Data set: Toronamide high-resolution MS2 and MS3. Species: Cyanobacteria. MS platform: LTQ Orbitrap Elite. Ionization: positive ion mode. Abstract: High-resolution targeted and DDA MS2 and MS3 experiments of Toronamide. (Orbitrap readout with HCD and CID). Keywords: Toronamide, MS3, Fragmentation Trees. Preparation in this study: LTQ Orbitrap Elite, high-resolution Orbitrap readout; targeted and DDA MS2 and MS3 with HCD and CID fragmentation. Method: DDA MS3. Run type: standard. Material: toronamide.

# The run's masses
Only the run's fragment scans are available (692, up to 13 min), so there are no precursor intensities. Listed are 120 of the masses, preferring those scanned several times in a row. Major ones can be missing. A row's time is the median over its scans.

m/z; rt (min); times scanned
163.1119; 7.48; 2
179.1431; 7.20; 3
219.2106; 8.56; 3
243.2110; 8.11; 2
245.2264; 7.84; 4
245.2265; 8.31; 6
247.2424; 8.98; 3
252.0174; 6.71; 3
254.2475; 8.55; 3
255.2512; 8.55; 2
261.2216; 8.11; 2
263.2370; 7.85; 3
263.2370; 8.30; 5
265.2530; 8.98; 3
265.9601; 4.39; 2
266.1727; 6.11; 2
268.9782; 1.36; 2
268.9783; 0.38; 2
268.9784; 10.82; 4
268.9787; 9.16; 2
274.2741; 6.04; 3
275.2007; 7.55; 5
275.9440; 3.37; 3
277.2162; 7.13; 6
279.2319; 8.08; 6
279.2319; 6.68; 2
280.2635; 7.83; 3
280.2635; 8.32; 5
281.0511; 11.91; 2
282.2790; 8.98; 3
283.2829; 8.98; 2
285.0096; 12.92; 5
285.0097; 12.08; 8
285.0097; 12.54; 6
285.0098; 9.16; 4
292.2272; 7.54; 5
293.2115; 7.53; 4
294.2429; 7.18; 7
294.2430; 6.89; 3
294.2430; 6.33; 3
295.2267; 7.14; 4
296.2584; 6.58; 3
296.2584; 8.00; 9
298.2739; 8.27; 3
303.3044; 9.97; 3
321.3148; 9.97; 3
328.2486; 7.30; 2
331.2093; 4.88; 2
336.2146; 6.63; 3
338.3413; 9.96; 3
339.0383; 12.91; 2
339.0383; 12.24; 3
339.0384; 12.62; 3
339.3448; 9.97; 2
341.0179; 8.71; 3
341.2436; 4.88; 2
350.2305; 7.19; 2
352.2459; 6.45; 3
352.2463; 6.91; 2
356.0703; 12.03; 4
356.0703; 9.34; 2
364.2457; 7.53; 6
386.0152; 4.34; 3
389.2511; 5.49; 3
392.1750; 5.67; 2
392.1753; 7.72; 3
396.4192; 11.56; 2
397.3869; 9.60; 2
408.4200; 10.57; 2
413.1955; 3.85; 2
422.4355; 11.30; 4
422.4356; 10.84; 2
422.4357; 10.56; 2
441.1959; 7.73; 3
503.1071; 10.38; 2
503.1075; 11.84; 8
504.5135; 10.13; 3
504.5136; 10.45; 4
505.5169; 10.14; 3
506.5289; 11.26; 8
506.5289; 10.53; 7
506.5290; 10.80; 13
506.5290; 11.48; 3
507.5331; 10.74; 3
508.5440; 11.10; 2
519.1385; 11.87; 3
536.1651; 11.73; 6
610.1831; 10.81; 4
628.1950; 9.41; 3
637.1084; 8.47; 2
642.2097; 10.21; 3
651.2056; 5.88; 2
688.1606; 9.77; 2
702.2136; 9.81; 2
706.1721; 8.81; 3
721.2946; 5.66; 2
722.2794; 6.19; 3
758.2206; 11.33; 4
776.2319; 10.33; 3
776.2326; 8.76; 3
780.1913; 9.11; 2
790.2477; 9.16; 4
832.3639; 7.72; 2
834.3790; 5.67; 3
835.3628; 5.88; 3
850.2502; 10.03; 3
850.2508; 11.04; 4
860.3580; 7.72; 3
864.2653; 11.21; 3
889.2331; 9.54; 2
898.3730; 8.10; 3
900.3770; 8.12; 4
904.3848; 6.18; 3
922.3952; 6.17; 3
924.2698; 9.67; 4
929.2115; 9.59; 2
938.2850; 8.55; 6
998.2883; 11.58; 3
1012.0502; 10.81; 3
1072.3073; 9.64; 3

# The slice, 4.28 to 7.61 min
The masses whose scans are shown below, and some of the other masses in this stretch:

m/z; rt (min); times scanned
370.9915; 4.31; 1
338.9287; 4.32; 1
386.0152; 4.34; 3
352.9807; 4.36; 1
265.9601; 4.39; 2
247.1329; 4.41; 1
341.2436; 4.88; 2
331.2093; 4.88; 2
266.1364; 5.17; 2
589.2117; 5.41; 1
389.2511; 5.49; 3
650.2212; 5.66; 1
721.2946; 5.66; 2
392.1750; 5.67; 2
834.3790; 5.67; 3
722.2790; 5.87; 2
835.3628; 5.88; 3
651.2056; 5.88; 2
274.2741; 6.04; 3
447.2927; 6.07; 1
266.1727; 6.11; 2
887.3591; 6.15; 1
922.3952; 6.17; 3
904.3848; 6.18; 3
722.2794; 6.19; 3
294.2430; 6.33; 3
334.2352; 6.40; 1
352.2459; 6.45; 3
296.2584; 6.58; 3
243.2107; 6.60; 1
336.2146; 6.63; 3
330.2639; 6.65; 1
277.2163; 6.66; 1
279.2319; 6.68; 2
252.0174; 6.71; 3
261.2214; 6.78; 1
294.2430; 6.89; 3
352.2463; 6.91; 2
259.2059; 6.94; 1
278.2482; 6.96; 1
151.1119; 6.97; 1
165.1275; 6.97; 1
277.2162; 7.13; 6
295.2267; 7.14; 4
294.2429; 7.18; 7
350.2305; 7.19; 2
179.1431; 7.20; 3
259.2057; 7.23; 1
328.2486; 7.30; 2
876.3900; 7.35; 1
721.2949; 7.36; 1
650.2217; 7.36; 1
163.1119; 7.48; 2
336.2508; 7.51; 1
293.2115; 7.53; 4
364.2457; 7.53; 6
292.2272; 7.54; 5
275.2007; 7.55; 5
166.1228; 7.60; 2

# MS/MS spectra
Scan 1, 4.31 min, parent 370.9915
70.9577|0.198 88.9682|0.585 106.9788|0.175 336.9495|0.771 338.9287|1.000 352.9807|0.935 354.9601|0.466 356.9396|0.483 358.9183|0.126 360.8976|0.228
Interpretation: Likely inorganic or metal-containing ion. Estimated probability 0.65.

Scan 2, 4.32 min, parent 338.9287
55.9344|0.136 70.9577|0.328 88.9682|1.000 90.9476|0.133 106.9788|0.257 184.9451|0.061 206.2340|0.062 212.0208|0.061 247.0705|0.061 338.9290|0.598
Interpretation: Likely inorganic or metal-containing ion. Estimated probability 0.65.

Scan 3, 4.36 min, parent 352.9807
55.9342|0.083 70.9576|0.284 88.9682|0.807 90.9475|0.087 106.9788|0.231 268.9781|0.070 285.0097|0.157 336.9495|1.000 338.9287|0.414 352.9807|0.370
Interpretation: Likely inorganic or metal-containing ion. Estimated probability 0.65.

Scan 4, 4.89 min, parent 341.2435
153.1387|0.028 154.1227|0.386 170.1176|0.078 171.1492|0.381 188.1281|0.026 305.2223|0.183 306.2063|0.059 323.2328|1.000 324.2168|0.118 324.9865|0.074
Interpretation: Ion C18H33N2O4+, likely [M+H]+ of C18H32N2O4; structure open. Estimated probability 0.93.
Assigned peaks: 324.2168: C18H30NO4+ (NH3 lost) | 323.2328: C18H31N2O3+ (H2O lost) | 306.2063: C18H28NO3+ (H2O + NH3 lost) | 305.2223: C18H29N2O2+ (2 H2O lost) | 171.1492: C9H19N2O+ (C9H14O3 lost) | 170.1176: C9H16NO2+ (C9H17NO2 lost) | 154.1227: C9H16NO+ (C9H17NO3 lost)

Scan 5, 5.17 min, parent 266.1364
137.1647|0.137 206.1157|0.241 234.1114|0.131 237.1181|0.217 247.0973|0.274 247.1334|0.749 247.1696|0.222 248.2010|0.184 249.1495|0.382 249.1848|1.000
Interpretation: Composition C12H21NNaO4+; not identified further. Another ion of the same compound would help confirm this. Some main peaks are unassigned, so the spectrum may be mixed.

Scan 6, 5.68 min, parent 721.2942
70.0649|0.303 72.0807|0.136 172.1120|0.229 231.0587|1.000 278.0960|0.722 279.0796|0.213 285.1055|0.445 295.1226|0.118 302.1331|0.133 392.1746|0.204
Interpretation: Candidate ion formulas, none certain: C36H46N2NaO12+ 0.18. Low-mass fragments fit 172.1120 C12H14N+, 72.0807 C4H10N+, 70.0649 C4H8N+.

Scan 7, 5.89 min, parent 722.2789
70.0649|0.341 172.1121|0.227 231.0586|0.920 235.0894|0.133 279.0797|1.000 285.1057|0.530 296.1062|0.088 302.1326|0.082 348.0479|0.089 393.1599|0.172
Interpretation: Low-mass fragments fit 172.1121 C12H14N+, 70.0649 C4H8N+.

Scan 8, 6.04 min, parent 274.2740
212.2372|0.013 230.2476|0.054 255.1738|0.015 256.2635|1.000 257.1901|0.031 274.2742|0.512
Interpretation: Ion C16H36NO2+, likely [M+H]+ of C16H35NO2; structure open. Estimated probability 0.80.
Assigned peaks: 274.2742: precursor | 256.2635: C16H34NO+ (H2O lost) | 230.2476: C14H32NO+ (C2H4O lost)

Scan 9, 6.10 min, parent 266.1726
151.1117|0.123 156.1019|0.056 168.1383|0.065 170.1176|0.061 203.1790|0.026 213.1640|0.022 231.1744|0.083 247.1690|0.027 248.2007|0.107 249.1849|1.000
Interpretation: Composition C13H25NNaO3+; not identified further. Another ion of the same compound would help confirm this. Some main peaks are unassigned, so the spectrum may be mixed.

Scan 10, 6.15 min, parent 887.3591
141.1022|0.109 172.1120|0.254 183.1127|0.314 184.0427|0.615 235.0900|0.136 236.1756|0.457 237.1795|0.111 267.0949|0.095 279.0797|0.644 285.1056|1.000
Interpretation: Low-mass fragments fit 172.1120 C12H14N+, 141.1022 C7H13N2O+.

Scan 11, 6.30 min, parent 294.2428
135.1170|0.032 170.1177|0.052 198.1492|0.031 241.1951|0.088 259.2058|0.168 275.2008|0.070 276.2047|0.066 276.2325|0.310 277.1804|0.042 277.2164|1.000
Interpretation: Composition C18H32NO2+; not identified further. Estimated probability 1.00.
Assigned peaks: 277.2164: C18H29O2+ (NH3 lost) | 276.2325: C18H30NO+ (H2O lost) | 259.2058: C18H27O+ (H2O + NH3 lost) | 241.1951: C18H25+ (2 H2O + NH3 lost) | 170.1177: C9H16NO2+ (C9H16 lost)

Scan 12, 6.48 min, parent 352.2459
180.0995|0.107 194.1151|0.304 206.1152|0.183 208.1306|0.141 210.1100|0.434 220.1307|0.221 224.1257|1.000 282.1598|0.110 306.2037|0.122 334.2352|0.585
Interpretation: Ion C18H35NNaO4+, likely [M+Na]+ of C18H35NO4; structure open. Another ion of the same compound would help confirm this. Estimated probability 0.70.
Assigned peaks: 334.2352: C18H33NNaO3+ (H2O lost) | 306.2037: C16H29NNaO3+ (C2H6O lost) | 224.1257: C10H19NNaO3+ (C8H16O lost) | 220.1307: C11H19NNaO2+ (C7H16O2 lost) | 210.1100: C9H17NNaO3+ (C9H18O lost) | 208.1306: C10H19NNaO2+ (C8H16O2 lost) | 206.1152: C10H17NNaO2+ (C8H18O2 lost) | 194.1151: C9H17NNaO2+ (C9H18O2 lost) | 180.0995: C8H15NNaO2+ (C10H20O2 lost)

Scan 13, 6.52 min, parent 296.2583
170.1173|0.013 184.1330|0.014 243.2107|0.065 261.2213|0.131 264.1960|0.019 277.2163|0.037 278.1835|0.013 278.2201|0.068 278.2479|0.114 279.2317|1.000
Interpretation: Composition C18H34NO2+; not identified further. Estimated probability 0.99.
Assigned peaks: 279.2317: C18H31O2+ (NH3 lost) | 278.2479: C18H32NO+ (H2O lost) | 261.2213: C18H29O+ (H2O + NH3 lost) | 243.2107: C18H27+ (2 H2O + NH3 lost)

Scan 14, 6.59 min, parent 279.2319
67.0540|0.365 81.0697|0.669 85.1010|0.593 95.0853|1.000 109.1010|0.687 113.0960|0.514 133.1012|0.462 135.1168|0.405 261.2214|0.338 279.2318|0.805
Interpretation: Composition C18H31O2+; not identified further. Estimated probability 1.00.
Assigned peaks: 279.2318: precursor | 261.2214: C18H29O+ (H2O lost) | 135.1168: C10H15+ (C8H16O2 lost) | 133.1012: C10H13+ (C8H18O2 lost) | 113.0960: C7H13O+ (C11H18O lost) | 109.1010: C8H13+ (C10H18O2 lost) | 95.0853: C7H11+ (C11H20O2 lost) | 85.1010: C6H13+ (C12H18O2 lost) | 81.0697: C6H9+ (C12H22O2 lost) | 67.0540: C5H7+

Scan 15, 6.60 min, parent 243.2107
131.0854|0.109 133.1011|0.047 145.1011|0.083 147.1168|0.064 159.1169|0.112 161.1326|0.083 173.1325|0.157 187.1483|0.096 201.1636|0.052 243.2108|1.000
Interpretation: Composition C18H27+; not identified further. Estimated probability 1.00.
Assigned peaks: 243.2108: precursor | 201.1636: C15H21+ (C3H6 lost) | 187.1483: C14H19+ (C4H8 lost) | 173.1325: C13H17+ (C5H10 lost) | 161.1326: C12H17+ (C6H10 lost) | 159.1169: C12H15+ (C6H12 lost) | 147.1168: C11H15+ (C7H12 lost) | 145.1011: C11H13+ (C7H14 lost) | 133.1011: C10H13+ (C8H14 lost) | 131.0854: C10H11+ (C8H16 lost)
Chance of each structure for C18H28O [M+H-H2O]+: CCC=CCC=CCC=CC=CC(O)CC=CCC (in silico) (4%) | CCC=CCC=CC=CC(O)CC=CCC=CCC (in silico) (3%) | CCC=CCC=CCC=CCC=CC=CC(O)CC (in silico) (3%) | other (90%)

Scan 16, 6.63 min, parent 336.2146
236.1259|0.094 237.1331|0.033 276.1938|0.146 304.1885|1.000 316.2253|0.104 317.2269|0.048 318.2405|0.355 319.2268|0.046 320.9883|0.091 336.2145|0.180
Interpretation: Neutral losses: CH4O to 304.1885, C2H4O2 to 276.1938.

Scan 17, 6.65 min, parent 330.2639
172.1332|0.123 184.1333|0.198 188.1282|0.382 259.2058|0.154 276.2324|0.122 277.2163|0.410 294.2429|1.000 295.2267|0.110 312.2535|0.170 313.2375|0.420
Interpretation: Composition C18H36NO4+; not identified further. Estimated probability 0.99.
Assigned peaks: 313.2375: C18H33O4+ (NH3 lost) | 312.2535: C18H34NO3+ (H2O lost) | 295.2267: C18H31O3+ (H2O + NH3 lost) | 294.2429: C18H32NO2+ (2 H2O lost) | 277.2163: C18H29O2+ (2 H2O + NH3 lost) | 276.2324: C18H30NO+ (3 H2O lost) | 259.2058: C18H27O+ | 188.1282: C9H18NO3+ (C9H18O lost) | 184.1333: C10H18NO2+ (C8H18O2 lost) | 172.1332: C9H18NO2+ (C9H18O2 lost)

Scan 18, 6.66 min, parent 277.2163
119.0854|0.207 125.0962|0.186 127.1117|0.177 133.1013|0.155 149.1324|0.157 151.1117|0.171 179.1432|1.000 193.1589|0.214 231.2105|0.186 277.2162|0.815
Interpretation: Composition C18H29O2+; not identified further. Estimated probability 1.00.
Assigned peaks: 277.2162: precursor | 231.2105: C17H27+ (CH2O2 lost) | 193.1589: C13H21O+ (C5H8O lost) | 179.1432: C12H19O+ (C6H10O lost) | 151.1117: C10H15O+ (C8H14O lost) | 149.1324: C11H17+ (C7H12O2 lost) | 133.1013: C10H13+ (C8H16O2 lost) | 127.1117: C8H15O+ (C10H14O lost) | 125.0962: C8H13O+ (C10H16O lost) | 119.0854: C9H11+ (C9H18O2 lost)

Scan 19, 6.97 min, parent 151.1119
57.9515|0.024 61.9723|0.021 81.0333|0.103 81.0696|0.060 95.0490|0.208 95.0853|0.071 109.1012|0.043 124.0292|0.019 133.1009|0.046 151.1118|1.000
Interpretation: Composition C10H15O+; not identified further. Estimated probability 0.99.
Assigned peaks: 151.1118: precursor | 133.1009: C10H13+ (H2O lost) | 109.1012: C8H13+ (C2H2O lost) | 95.0853: C7H11+ (C3H4O lost) | 95.0490: C6H7O+ (C4H8 lost) | 81.0696: C6H9+ (C4H6O lost) | 81.0333: C5H5O+ (C5H10 lost)

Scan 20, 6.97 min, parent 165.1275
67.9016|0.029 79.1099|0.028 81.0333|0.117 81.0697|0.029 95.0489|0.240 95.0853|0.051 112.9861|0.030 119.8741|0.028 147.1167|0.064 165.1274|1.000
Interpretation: Ion C11H17O+, likely [M+H]+ of C11H16O; structure open. Estimated probability 0.80.
Assigned peaks: 165.1274: precursor | 147.1167: C11H15+ (H2O lost) | 95.0853: C7H11+ (C4H6O lost) | 95.0489: C6H7O+ (C5H10 lost) | 81.0697: C6H9+ (C5H8O lost) | 81.0333: C5H5O+ (C6H12 lost)

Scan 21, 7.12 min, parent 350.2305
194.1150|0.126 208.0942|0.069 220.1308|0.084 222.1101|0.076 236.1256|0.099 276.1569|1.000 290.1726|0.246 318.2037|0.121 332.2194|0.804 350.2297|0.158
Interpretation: Best ion formula, uncertain: C18H33NNaO4+. Estimated probability 0.63.
Assigned peaks: 350.2297: precursor | 332.2194: C18H31NNaO3+ (H2O lost) | 318.2037: C17H29NNaO3+ (CH4O lost) | 290.1726: C15H25NNaO3+ (C3H8O lost) | 276.1569: C14H23NNaO3+ (C4H10O lost) | 236.1256: C11H19NNaO3+ (C7H14O lost) | 222.1101: C10H17NNaO3+ (C8H16O lost) | 220.1308: C11H19NNaO2+ (C7H14O2 lost) | 208.0942: C9H15NNaO3+ (C9H18O lost) | 194.1150: C9H17NNaO2+ (C9H16O2 lost)

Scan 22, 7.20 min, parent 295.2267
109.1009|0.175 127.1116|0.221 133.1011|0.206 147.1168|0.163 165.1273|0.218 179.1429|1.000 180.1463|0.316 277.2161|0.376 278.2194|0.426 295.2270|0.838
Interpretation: Ion C18H31O3+, likely [M+H]+ of C18H30O3; structure open. Estimated probability 0.91.
Assigned peaks: 295.2270: precursor | 277.2161: C18H29O2+ (H2O lost) | 179.1429: C12H19O+ (C6H12O2 lost) | 165.1273: C11H17O+ (C7H14O2 lost) | 147.1168: C11H15+ (C7H16O3 lost) | 133.1011: C10H13+ (C8H18O3 lost) | 127.1116: C8H15O+ (C10H16O2 lost) | 109.1009: C8H13+ (C10H18O3 lost)

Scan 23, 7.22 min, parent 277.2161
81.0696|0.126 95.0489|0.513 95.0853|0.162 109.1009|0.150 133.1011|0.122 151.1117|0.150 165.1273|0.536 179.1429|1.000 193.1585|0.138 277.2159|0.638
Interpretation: Comes out with scan 22, and the two masses fit one molecule, C18H30O3, as [M+H]+ there and [M+H-H2O]+ here. So this ion is probably C18H29O2+.
Assigned peaks: 277.2159: precursor | 193.1585: C13H21O+ (C5H8O lost) | 179.1429: C12H19O+ (C6H10O lost) | 165.1273: C11H17O+ (C7H12O lost) | 151.1117: C10H15O+ (C8H14O lost) | 133.1011: C10H13+ (C8H16O2 lost) | 109.1009: C8H13+ (C10H16O2 lost) | 95.0853: C7H11+ (C11H18O2 lost) | 95.0489: C6H7O+ (C12H22O lost) | 81.0696: C6H9+ (C12H20O2 lost)

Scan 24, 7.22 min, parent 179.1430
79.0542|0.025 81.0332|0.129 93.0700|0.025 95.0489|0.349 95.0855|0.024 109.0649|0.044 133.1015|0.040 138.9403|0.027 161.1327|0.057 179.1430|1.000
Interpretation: Ion C12H19O+, likely [M+H]+ of C12H18O; structure open. Estimated probability 0.83.
Assigned peaks: 179.1430: precursor | 161.1327: C12H17+ (H2O lost) | 133.1015: C10H13+ (C2H6O lost) | 109.0649: C7H9O+ (C5H10 lost) | 95.0855: C7H11+ (C5H8O lost) | 95.0489: C6H7O+ (C6H12 lost) | 93.0700: C7H9+ (C5H10O lost) | 81.0332: C5H5O+ (C7H14 lost) | 79.0542: C6H7+ (C6H12O lost)

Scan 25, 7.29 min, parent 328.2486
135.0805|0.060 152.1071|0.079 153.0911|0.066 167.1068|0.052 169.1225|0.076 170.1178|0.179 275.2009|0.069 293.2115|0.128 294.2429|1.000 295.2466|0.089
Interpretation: Best ion formula, uncertain: C18H34NO4+.

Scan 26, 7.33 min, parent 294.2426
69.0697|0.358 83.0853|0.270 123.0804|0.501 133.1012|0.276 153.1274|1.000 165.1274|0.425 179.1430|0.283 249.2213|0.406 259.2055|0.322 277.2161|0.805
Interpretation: Composition C18H32NO2+; not identified further. Estimated probability 0.97.
Assigned peaks: 277.2161: C18H29O2+ (NH3 lost) | 259.2055: C18H27O+ (H2O + NH3 lost) | 249.2213: C17H29O+ (CH3NO lost) | 179.1430: C12H19O+ (C6H13NO lost) | 165.1274: C11H17O+ (C7H15NO lost) | 153.1274: C10H17O+ (C8H15NO lost) | 133.1012: C10H13+ (C8H19NO2 lost) | 123.0804: C8H11O+ (C10H21NO lost) | 83.0853: C6H11+ | 69.0697: C5H9+

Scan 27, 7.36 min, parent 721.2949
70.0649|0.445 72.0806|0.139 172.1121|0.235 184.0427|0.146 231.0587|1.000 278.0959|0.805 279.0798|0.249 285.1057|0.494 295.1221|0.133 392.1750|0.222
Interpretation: Low-mass fragments fit 172.1121 C12H14N+, 72.0806 C4H10N+, 70.0649 C4H8N+.

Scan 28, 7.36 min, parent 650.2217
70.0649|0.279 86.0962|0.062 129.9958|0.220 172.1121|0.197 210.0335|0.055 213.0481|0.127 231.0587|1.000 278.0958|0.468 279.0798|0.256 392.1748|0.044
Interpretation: Low-mass fragments fit 172.1121 C12H14N+, 86.0962 C5H12N+, 70.0649 C4H8N+.

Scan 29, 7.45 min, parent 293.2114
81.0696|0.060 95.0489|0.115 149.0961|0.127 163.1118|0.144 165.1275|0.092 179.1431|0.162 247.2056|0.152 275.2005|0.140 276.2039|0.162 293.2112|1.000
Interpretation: Composition C18H29O3+; not identified further. Estimated probability 1.00.
Assigned peaks: 293.2112: precursor | 275.2005: C18H27O2+ (H2O lost) | 247.2056: C17H27O+ (CH2O2 lost) | 179.1431: C12H19O+ (C6H10O2 lost) | 165.1275: C11H17O+ (C7H12O2 lost) | 163.1118: C11H15O+ (C7H14O2 lost) | 149.0961: C10H13O+ (C8H16O2 lost) | 95.0489: C6H7O+ (C12H22O2 lost) | 81.0696: C6H9+

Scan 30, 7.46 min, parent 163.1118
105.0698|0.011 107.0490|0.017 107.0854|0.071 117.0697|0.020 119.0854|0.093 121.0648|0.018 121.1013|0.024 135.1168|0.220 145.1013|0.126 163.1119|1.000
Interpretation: Composition C11H15O+; not identified further. Estimated probability 1.00.
Assigned peaks: 163.1119: precursor | 145.1013: C11H13+ (H2O lost) | 135.1168: C10H15+ (CO lost) | 121.1013: C9H13+ (C2H2O lost) | 121.0648: C8H9O+ (C3H6 lost) | 119.0854: C9H11+ (C2H4O lost) | 117.0697: C9H9+ (C2H6O lost) | 107.0854: C8H11+ (C3H4O lost) | 107.0490: C7H7O+ (C4H8 lost) | 105.0698: C8H9+ (C3H6O lost)

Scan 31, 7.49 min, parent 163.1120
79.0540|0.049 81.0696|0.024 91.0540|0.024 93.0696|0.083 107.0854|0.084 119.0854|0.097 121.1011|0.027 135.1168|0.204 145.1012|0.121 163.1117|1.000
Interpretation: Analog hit: 3-(2-methylpropyl)-3a,4,5,6-tetrahydro-2-benzofuran-1(3h)-one | CC(C)CC1OC(=O)C2=CCCCC21 | [M+H-H2O]+ | delta -14.0157 | -CH2. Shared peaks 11, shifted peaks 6. That gives C11H15O+. The formula is firmer than the structure.
Assigned peaks: 163.1117: precursor | 145.1012: C11H13+ (H2O lost) | 135.1168: C10H15+ (CO lost) | 121.1011: C9H13+ (C2H2O lost) | 119.0854: C9H11+ (C2H4O lost) | 107.0854: C8H11+ (C3H4O lost) | 93.0696: C7H9+ (C4H6O lost) | 91.0540: C7H7+ (C4H8O lost) | 81.0696: C6H9+ (C5H6O lost) | 79.0540: C6H7+ (C5H8O lost)

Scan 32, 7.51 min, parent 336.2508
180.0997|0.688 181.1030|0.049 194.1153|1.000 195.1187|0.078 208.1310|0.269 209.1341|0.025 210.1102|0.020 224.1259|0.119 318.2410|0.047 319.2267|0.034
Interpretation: Composition C18H35NNaO3+; not identified further. Another ion of the same compound would help confirm this. Estimated probability 0.96.
Assigned peaks: 318.2410: C18H33NNaO2+ (H2O lost) | 224.1259: C10H19NNaO3+ (C8H16 lost) | 208.1310: C10H19NNaO2+ (C8H16O lost) | 194.1153: C9H17NNaO2+ (C9H18O lost) | 180.0997: C8H15NNaO2+ (C10H20O lost)

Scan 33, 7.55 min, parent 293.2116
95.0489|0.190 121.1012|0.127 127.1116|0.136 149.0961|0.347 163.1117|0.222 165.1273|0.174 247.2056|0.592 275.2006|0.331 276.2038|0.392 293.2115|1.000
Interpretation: Composition C18H29O3+; not identified further. Estimated probability 0.99.
Assigned peaks: 293.2115: precursor | 275.2006: C18H27O2+ (H2O lost) | 247.2056: C17H27O+ (CH2O2 lost) | 165.1273: C11H17O+ (C7H12O2 lost) | 163.1117: C11H15O+ (C7H14O2 lost) | 149.0961: C10H13O+ (C8H16O2 lost) | 127.1116: C8H15O+ (C10H14O2 lost) | 121.1012: C9H13+ (C9H16O3 lost) | 95.0489: C6H7O+ (C12H22O2 lost)

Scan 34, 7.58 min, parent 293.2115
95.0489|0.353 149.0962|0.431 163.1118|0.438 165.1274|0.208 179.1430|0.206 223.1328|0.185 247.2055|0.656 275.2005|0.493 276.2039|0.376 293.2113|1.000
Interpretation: Composition C18H29O3+; not identified further. Estimated probability 0.99.
Assigned peaks: 293.2113: precursor | 275.2005: C18H27O2+ (H2O lost) | 247.2055: C17H27O+ (CH2O2 lost) | 223.1328: C13H19O3+ (C5H10 lost) | 179.1430: C12H19O+ (C6H10O2 lost) | 165.1274: C11H17O+ (C7H12O2 lost) | 163.1118: C11H15O+ (C7H14O2 lost) | 149.0962: C10H13O+ (C8H16O2 lost) | 95.0489: C6H7O+ (C12H22O2 lost)

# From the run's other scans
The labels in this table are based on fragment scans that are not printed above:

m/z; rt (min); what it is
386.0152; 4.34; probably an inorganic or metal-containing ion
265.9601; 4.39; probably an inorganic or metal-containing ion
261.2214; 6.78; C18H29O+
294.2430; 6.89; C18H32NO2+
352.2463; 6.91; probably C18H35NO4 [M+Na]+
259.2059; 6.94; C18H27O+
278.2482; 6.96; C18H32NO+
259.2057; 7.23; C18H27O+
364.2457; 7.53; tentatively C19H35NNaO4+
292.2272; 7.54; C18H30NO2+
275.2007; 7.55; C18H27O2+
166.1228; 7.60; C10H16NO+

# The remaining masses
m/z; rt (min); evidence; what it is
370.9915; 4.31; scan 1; probably an inorganic or metal-containing ion
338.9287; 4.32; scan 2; probably an inorganic or metal-containing ion
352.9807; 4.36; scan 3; probably an inorganic or metal-containing ion
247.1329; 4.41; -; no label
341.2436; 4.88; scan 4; probably C18H32N2O4 [M+H]+
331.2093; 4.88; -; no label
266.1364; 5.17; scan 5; probably C12H21NNaO4+ (the spectrum may be mixed)
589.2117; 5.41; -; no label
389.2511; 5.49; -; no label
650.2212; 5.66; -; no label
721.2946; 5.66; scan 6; no label
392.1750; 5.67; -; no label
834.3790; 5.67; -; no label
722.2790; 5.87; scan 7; no label
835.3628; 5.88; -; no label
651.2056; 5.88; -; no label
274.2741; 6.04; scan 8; probably C16H35NO2 [M+H]+
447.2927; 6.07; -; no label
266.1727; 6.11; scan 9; probably C13H25NNaO3+ (the spectrum may be mixed)
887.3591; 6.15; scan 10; no label
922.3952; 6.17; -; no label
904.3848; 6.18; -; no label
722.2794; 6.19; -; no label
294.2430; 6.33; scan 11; C18H32NO2+
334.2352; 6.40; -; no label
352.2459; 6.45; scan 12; probably C18H35NO4 [M+Na]+
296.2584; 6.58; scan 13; C18H34NO2+
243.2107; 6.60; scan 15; C18H27+
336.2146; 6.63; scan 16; no label
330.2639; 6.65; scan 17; C18H36NO4+
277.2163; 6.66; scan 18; C18H29O2+
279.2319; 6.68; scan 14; C18H31O2+
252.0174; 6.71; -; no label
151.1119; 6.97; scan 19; C10H15O+
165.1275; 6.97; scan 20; probably C11H16O [M+H]+
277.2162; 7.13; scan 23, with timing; probably [M+H-H2O]+ of the molecule that gives 295.2267 (C18H30O3)
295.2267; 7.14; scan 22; probably C18H30O3 [M+H]+
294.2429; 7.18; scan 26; C18H32NO2+
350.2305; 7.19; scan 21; tentatively C18H33NNaO4+
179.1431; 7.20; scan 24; probably C12H18O [M+H]+
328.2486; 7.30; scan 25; tentatively C18H34NO4+
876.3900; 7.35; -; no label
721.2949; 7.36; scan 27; no label
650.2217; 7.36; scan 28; no label
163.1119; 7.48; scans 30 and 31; C11H15O+
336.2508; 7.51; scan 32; probably C18H35NNaO3+
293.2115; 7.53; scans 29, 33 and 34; C18H29O3+

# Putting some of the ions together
- At 7.14 min, 2 masses probably come from one molecule, C18H30O3: 295.2267 [M+H]+ and 277.2162 [M+H-H2O]+.